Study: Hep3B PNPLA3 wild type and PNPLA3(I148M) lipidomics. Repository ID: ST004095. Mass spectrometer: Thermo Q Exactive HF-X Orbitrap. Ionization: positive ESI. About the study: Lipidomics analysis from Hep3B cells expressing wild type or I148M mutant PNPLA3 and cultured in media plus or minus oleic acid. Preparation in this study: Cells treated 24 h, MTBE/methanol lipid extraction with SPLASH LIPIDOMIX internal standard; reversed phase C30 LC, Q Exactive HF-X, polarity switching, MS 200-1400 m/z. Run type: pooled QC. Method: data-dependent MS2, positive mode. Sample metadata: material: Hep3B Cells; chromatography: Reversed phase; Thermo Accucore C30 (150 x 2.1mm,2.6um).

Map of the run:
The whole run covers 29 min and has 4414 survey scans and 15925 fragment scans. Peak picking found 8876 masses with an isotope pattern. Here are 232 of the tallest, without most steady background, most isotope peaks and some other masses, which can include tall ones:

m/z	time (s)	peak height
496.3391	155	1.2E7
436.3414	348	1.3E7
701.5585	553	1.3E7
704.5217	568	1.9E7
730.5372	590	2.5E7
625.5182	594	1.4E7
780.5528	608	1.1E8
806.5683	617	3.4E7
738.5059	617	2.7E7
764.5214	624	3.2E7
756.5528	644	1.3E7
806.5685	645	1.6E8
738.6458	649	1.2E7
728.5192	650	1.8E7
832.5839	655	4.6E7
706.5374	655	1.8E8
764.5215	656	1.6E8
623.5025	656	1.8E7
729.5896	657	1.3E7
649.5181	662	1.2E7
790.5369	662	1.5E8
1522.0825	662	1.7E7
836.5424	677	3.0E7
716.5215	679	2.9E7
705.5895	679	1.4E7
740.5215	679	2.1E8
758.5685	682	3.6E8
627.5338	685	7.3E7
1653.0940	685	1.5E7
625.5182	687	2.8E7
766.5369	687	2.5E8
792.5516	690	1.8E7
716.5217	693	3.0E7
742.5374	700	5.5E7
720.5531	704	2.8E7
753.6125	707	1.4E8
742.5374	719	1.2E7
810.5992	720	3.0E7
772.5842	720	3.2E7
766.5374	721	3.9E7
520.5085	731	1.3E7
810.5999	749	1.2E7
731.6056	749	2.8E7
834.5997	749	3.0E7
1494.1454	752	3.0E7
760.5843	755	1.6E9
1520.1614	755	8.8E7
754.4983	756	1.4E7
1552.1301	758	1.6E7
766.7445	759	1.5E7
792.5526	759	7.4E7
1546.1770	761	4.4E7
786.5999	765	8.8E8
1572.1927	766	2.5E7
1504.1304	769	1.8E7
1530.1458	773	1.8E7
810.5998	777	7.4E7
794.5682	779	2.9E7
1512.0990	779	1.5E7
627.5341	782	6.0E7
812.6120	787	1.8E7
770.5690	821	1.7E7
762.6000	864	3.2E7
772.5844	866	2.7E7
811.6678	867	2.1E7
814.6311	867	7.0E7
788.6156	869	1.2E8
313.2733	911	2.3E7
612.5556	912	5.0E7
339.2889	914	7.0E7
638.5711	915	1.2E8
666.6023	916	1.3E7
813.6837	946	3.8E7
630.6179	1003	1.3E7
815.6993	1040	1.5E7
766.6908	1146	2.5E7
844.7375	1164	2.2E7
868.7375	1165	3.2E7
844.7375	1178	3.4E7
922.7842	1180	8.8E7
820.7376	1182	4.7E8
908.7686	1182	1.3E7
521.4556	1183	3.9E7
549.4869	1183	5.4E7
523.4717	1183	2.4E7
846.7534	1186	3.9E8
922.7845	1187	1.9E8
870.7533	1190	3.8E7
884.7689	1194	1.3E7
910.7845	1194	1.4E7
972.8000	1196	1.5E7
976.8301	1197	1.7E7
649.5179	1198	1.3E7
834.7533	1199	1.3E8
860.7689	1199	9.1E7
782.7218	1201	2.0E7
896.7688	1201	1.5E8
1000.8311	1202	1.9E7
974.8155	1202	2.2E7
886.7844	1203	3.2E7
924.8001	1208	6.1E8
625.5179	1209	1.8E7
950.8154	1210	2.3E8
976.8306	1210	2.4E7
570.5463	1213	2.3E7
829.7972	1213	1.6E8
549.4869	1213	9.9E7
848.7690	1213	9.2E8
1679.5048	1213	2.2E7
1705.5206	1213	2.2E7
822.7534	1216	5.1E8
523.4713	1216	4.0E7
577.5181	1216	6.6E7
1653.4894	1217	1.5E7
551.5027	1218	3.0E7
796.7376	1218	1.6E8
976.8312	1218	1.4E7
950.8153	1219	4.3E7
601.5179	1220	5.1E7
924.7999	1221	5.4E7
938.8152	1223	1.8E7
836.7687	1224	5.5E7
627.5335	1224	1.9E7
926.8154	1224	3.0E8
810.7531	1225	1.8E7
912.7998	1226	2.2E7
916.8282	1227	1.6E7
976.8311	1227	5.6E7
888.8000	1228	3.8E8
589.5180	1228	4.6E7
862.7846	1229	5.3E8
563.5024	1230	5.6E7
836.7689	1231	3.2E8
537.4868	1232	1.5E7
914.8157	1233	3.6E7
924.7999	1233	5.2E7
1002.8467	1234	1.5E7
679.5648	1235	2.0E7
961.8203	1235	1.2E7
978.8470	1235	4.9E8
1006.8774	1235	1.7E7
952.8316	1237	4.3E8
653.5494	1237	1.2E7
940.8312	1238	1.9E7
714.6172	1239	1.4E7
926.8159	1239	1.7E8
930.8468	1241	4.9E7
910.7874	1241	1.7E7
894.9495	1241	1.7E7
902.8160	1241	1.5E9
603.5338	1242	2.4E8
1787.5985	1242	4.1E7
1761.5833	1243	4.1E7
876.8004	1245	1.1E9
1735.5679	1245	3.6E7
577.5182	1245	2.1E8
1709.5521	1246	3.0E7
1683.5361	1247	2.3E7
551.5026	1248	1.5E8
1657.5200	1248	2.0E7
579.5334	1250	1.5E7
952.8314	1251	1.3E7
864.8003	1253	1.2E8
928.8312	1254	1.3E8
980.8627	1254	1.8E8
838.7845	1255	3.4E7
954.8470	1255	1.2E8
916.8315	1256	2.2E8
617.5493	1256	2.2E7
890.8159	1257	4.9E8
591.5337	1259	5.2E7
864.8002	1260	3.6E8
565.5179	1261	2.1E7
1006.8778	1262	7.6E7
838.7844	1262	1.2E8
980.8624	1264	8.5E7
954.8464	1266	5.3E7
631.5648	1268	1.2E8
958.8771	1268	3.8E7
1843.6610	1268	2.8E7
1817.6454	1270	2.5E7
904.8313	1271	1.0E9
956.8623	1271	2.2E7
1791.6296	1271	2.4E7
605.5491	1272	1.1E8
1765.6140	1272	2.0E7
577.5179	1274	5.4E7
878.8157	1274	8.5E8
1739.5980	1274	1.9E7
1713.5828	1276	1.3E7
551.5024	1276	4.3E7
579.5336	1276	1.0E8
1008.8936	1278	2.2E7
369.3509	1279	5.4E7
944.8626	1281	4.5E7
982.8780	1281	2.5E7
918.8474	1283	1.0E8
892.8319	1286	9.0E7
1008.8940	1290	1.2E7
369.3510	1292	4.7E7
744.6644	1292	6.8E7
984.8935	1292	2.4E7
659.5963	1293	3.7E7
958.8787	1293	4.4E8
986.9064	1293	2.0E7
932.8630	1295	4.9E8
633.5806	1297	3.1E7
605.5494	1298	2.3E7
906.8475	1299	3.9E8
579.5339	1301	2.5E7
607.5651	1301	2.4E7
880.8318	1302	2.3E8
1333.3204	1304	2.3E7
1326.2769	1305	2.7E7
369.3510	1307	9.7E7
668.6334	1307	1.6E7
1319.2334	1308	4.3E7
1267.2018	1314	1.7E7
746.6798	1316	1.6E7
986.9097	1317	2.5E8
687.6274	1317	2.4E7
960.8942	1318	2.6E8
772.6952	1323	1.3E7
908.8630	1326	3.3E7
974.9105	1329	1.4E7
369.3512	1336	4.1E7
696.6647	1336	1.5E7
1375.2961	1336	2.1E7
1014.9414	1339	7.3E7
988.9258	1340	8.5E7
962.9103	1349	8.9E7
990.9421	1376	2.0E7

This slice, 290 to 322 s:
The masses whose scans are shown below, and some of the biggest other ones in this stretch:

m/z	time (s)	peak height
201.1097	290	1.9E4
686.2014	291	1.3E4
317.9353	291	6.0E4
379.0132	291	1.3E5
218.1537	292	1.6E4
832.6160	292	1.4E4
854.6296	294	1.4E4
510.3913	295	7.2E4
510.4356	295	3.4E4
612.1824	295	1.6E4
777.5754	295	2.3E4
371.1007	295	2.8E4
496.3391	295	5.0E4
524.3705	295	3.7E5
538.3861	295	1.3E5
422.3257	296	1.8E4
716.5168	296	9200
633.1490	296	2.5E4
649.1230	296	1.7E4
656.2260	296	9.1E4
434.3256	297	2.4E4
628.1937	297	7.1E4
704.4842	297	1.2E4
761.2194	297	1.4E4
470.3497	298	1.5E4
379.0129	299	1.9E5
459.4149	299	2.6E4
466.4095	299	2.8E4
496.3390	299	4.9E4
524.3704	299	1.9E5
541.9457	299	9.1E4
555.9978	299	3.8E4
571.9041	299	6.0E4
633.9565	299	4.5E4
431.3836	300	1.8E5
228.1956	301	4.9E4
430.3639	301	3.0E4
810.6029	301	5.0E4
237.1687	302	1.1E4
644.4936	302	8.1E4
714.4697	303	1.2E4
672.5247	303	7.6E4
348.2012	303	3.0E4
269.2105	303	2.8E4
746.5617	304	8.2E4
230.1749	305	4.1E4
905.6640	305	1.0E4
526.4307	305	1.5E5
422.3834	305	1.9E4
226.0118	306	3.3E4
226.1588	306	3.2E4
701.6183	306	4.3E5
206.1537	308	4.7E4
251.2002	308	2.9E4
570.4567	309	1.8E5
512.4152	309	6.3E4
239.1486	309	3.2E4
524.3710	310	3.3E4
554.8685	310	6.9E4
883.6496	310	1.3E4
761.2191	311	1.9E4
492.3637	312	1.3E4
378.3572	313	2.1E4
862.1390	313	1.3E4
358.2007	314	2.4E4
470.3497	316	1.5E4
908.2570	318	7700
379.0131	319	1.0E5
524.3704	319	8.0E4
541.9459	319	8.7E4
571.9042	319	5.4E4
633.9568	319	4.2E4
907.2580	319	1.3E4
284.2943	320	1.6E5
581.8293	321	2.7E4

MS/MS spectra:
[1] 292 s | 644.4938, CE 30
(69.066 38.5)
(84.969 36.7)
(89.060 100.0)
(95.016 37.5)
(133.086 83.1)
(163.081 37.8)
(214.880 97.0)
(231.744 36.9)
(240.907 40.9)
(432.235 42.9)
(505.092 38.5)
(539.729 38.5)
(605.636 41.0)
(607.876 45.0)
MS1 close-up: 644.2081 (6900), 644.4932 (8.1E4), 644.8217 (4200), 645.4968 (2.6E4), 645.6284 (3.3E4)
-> Ion C32H70NO11+, likely [M+NH4]+ of C32H66O11; structure open. Much of the strong signal is not assigned to this ion.

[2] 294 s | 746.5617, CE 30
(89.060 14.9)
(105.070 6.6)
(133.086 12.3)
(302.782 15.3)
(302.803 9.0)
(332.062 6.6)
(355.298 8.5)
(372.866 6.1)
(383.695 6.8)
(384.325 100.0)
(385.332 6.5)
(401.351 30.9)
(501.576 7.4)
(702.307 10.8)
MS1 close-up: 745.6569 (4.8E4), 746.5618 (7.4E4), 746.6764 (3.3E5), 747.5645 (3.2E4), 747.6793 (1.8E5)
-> No confident match or formula. The spectrum may be mixed.

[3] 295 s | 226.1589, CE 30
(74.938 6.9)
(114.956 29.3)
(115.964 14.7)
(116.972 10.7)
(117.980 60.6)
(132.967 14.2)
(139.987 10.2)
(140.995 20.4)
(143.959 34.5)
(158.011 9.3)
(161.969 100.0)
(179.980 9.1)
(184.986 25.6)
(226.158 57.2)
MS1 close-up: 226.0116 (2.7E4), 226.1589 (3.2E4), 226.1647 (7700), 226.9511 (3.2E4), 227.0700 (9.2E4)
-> Reads as inorganic or metal-containing ion. The spectrum may be mixed.

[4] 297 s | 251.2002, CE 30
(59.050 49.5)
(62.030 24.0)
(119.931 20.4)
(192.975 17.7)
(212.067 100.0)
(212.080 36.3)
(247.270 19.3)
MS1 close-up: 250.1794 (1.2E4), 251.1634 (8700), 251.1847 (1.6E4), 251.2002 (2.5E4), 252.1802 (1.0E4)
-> Tentative composition C16H27O2+. A better scan would help confirm this. Much of the strong signal is not assigned to this ion.

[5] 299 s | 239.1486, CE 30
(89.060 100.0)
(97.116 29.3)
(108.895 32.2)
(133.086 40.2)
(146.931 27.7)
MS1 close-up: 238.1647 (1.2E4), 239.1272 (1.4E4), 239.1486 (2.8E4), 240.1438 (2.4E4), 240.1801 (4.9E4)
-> Ion C10H23O6+, likely [M+H]+ of C10H22O6; structure open.
Fragment ions: 89.060 C4H9O2+ | 133.086 C6H13O3+
Chance of each structure for C10H22O6 [M+H]+: 37% pentaethylene glycol, OCCOCCOCCOCCOCCO | 63% other

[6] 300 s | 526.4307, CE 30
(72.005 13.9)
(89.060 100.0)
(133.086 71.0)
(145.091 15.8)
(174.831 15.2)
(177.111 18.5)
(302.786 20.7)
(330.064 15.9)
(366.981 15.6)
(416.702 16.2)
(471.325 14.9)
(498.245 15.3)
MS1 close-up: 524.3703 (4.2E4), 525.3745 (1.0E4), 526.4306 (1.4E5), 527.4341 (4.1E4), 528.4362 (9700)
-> Tentative composition C27H60NO8+. The call may need more than this one scan.
Chance of each structure for C27H56O8 [M+NH4]+: 13% CCCCCCCCCCCCCOCCOCCOCCOCCOCCOCCOCCO | 10% CC(C)CCCCCCCCCCOCCOCCOCCOCCOCCOCCOCCO | 77% other

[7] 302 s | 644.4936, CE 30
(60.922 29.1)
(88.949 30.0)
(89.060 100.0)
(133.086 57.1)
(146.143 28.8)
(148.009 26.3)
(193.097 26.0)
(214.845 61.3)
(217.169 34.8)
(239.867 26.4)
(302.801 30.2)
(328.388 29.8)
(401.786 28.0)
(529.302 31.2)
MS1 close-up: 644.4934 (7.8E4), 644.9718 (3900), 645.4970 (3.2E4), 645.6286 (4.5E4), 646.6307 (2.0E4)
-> Ion C32H70NO11+, likely [M+NH4]+ of C32H66O11; structure open. Much of the strong signal is not assigned to this ion.

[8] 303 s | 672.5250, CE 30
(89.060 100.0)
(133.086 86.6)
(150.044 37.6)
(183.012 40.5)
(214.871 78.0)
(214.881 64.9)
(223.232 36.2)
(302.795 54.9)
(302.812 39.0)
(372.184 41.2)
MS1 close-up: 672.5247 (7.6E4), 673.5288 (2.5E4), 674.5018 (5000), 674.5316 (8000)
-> Tentative composition C34H74NO11+. Much of the strong signal is not assigned to this ion.

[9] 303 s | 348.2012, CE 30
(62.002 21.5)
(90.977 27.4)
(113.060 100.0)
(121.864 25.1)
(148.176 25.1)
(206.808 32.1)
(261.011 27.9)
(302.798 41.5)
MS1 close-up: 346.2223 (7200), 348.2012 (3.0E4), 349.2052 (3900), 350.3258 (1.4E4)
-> Tentative composition C16H30NO7+. Much of the strong signal is not assigned to this ion.

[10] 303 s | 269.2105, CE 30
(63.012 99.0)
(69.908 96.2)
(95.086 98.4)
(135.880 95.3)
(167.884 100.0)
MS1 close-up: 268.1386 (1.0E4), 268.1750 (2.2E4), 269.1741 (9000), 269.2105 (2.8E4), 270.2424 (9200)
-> Tentative composition C16H29O3+. Another ion of the same compound would help confirm this. Much of the strong signal is not assigned to this ion.

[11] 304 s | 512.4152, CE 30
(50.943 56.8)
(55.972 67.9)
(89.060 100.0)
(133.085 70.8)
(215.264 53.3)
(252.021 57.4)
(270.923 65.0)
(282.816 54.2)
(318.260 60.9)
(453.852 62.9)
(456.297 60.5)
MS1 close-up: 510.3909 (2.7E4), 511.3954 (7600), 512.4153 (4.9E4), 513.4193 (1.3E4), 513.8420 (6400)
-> Tentative composition C26H58NO8+. Much of the strong signal is not assigned to this ion.

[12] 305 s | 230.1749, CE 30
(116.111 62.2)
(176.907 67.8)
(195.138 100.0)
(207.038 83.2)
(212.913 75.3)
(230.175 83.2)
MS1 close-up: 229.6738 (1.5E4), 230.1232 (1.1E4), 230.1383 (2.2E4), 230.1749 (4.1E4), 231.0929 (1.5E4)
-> Tentative composition C12H24NO3+. Much of the strong signal is not assigned to this ion. The spectrum may be mixed.

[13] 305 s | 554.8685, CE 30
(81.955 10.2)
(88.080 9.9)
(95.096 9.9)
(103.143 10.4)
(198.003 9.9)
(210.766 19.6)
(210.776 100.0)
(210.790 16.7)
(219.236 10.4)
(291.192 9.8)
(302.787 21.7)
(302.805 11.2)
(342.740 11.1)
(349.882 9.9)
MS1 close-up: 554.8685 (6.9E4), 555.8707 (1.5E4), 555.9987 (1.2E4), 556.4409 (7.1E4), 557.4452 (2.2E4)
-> Reads as inorganic or metal-containing ion.

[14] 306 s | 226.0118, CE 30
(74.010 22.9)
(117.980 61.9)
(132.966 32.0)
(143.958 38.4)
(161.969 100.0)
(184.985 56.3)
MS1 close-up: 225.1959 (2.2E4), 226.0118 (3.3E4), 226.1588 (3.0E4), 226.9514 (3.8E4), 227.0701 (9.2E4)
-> Reads as inorganic or metal-containing ion. The spectrum may be mixed.

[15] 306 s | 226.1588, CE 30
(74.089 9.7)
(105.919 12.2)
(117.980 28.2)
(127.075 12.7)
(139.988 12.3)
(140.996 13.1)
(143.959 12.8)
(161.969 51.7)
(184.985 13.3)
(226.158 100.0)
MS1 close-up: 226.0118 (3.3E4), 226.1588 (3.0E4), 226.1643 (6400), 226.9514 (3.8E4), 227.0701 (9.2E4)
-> Reads as inorganic or metal-containing ion. The spectrum may be mixed.

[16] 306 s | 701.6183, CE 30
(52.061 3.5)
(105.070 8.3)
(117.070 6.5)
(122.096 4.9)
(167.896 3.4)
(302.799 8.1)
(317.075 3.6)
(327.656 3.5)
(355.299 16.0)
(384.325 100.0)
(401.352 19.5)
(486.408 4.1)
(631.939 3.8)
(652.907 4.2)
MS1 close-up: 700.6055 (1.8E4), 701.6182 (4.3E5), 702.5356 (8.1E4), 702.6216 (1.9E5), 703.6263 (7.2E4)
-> Tentative composition C44H81N2O4+.

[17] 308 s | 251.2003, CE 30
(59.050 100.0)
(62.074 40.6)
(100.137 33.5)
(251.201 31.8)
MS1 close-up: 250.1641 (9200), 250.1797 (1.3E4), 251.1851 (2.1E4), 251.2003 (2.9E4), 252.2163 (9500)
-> The ion is C16H27O2+.
Fragment ions: 59.050 C3H7O+ | 251.201 C16H27O2+ (precursor)

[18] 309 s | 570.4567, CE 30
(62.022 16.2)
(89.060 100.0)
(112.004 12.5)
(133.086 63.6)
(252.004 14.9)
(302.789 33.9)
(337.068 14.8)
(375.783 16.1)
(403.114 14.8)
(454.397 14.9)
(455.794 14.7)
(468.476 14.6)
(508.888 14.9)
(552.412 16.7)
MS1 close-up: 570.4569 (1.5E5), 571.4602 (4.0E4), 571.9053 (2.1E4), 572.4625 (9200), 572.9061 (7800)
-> Unassigned.

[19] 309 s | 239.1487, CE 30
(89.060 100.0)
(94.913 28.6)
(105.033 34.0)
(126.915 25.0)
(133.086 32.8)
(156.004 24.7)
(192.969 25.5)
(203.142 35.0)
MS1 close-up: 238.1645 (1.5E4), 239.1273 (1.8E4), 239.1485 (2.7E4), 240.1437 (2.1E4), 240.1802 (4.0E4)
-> Tentatively pentaethylene glycol, OCCOCCOCCOCCOCCO (C10H22O6, [M+H]+). The spectrum may be mixed.
Fragment ions: 89.060 C4H9O2+ | 105.033 C7H5O+ | 133.086 C6H13O3+
Chance of each structure for C10H22O6 [M+H]+: 51% pentaethylene glycol, OCCOCCOCCOCCOCCO | 49% other

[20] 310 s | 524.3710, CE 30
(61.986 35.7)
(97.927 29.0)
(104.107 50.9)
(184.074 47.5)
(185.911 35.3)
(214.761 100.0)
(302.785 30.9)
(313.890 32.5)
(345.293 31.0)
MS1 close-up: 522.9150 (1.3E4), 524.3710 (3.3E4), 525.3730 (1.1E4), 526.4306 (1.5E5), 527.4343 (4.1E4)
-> Fragments are those of a lysophosphatidylcholine. Mass fits LPC 18:0, C26H54NO7P, as [M+H]+.
Fragment ions: 104.107 C5H14NO+ | 184.074 C5H15NO4P+

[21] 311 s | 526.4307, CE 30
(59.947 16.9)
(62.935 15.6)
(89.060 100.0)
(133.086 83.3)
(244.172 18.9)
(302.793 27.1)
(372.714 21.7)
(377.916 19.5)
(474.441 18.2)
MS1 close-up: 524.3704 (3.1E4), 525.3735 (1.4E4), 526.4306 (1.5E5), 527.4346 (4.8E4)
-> Tentative composition C27H60NO8+.

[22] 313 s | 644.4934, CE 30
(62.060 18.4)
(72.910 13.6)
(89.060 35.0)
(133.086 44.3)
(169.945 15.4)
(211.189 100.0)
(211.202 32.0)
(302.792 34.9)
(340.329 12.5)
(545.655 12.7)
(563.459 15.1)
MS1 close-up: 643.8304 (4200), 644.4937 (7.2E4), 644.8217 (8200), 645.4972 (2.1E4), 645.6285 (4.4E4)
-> Ion C32H70NO11+, likely [M+NH4]+ of C32H66O11; structure open. Much of the strong signal is not assigned to this ion.

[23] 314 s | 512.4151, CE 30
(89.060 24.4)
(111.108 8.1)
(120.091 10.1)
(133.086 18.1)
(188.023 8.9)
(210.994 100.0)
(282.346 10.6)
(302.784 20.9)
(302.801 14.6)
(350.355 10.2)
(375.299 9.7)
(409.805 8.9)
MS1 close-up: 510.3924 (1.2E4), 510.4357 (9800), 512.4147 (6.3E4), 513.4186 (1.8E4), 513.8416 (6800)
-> Unassigned.

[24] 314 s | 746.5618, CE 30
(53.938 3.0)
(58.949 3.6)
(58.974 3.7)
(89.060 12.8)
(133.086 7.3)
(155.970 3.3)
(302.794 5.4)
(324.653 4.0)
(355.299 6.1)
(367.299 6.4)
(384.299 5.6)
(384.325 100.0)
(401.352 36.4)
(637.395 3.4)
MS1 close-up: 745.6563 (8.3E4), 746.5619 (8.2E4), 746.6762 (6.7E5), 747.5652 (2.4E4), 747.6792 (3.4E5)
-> Unassigned. The spectrum may be mixed.

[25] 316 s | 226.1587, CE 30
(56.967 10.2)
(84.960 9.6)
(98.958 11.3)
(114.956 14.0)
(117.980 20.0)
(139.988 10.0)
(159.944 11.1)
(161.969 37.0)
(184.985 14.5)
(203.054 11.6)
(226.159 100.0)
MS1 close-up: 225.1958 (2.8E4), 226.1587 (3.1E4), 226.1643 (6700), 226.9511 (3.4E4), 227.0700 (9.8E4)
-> Reads as inorganic or metal-containing ion. A better scan would help confirm this. The spectrum may be mixed.

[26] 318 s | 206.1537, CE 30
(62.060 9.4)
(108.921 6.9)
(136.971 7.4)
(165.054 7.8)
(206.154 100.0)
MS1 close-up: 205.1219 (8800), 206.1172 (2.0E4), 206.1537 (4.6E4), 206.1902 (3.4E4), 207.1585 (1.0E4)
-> Tentative composition C13H20NO+. The spectrum may be mixed.

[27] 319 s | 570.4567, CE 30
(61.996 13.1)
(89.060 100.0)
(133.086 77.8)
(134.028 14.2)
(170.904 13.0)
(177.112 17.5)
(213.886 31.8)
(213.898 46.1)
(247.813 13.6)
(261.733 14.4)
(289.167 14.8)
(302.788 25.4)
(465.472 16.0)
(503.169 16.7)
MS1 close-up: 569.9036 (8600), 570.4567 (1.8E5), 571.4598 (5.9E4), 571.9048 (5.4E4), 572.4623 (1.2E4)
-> Tentative composition C29H64NO9+. The call may need more than this one scan.

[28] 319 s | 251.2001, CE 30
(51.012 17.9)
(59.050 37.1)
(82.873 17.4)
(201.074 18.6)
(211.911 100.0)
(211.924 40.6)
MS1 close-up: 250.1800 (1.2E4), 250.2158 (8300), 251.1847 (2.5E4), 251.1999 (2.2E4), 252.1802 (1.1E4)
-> Tentative composition C16H27O2+. A better scan would help confirm this. Much of the strong signal is not assigned to this ion. The spectrum may be mixed.

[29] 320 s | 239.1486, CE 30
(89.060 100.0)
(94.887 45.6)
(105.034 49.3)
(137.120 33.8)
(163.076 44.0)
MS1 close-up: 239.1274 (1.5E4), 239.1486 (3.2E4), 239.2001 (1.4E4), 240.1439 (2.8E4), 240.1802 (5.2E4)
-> Tentatively pentaethylene glycol, OCCOCCOCCOCCOCCO (C10H22O6, [M+H]+). The call may need more than this one scan. The spectrum may be mixed.
Fragment ions: 89.060 C4H9O2+ | 105.034 C7H5O+
Chance of each structure for C10H22O6 [M+H]+: 53% pentaethylene glycol, OCCOCCOCCOCCOCCO | 47% other

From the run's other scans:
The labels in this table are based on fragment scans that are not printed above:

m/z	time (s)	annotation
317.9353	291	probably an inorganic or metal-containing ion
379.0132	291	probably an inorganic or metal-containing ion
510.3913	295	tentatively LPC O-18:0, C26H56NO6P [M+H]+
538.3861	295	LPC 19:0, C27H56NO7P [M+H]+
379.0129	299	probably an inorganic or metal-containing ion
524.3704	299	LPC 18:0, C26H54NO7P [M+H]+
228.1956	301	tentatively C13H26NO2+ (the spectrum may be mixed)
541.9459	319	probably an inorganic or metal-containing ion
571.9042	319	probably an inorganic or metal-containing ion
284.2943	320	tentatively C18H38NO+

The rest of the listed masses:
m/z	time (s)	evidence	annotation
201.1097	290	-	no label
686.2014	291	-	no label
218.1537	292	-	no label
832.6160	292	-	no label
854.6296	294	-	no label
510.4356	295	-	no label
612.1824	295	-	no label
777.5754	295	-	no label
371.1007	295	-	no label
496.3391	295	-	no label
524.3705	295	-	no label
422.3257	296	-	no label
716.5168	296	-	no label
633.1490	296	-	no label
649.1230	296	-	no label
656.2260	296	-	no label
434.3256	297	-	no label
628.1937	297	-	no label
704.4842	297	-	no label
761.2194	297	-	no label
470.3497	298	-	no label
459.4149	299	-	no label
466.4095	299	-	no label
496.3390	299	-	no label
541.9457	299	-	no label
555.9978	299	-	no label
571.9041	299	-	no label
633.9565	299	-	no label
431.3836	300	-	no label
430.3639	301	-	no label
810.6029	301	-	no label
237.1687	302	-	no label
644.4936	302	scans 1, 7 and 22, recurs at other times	probably C32H66O11 [M+NH4]+ (the spectrum may be mixed) (perhaps background, or a peak's tail)
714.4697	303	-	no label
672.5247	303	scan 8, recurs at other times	tentatively C34H74NO11+ (the spectrum may be mixed) (perhaps background, or a peak's tail)
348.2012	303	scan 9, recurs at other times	tentatively C16H30NO7+ (the spectrum may be mixed) (perhaps background, or a peak's tail)
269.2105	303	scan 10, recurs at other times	tentatively C16H29O3+ (the spectrum may be mixed) (perhaps background, or a peak's tail)
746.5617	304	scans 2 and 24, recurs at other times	no label (perhaps background, or a peak's tail)
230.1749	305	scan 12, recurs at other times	tentatively C12H24NO3+ (the spectrum may be mixed) (perhaps background, or a peak's tail)
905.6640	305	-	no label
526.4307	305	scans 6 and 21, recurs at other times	tentatively C27H60NO8+ (perhaps background, or a peak's tail)
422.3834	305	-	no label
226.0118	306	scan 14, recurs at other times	probably an inorganic or metal-containing ion (perhaps background, or a peak's tail)
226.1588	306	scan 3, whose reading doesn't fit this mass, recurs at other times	no label (perhaps background, or a peak's tail)
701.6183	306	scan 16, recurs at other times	tentatively C44H81N2O4+ (perhaps background, or a peak's tail)
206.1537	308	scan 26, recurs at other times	tentatively C13H20NO+ (the spectrum may be mixed) (perhaps background, or a peak's tail)
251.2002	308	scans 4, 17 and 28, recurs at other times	tentatively C16H27O2+ (the spectrum may be mixed) (perhaps background, or a peak's tail)
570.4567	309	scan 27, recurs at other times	tentatively C29H64NO9+ (perhaps background, or a peak's tail)
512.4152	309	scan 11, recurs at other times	tentatively C26H58NO8+ (the spectrum may be mixed) (perhaps background, or a peak's tail)
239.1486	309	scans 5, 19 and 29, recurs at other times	tentatively pentaethylene glycol, C10H22O6 [M+H]+ (the spectrum may be mixed), usually a lab contaminant (perhaps background, or a peak's tail)
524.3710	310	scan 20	LPC 18:0, C26H54NO7P [M+H]+
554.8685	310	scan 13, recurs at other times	probably an inorganic or metal-containing ion (perhaps background, or a peak's tail)
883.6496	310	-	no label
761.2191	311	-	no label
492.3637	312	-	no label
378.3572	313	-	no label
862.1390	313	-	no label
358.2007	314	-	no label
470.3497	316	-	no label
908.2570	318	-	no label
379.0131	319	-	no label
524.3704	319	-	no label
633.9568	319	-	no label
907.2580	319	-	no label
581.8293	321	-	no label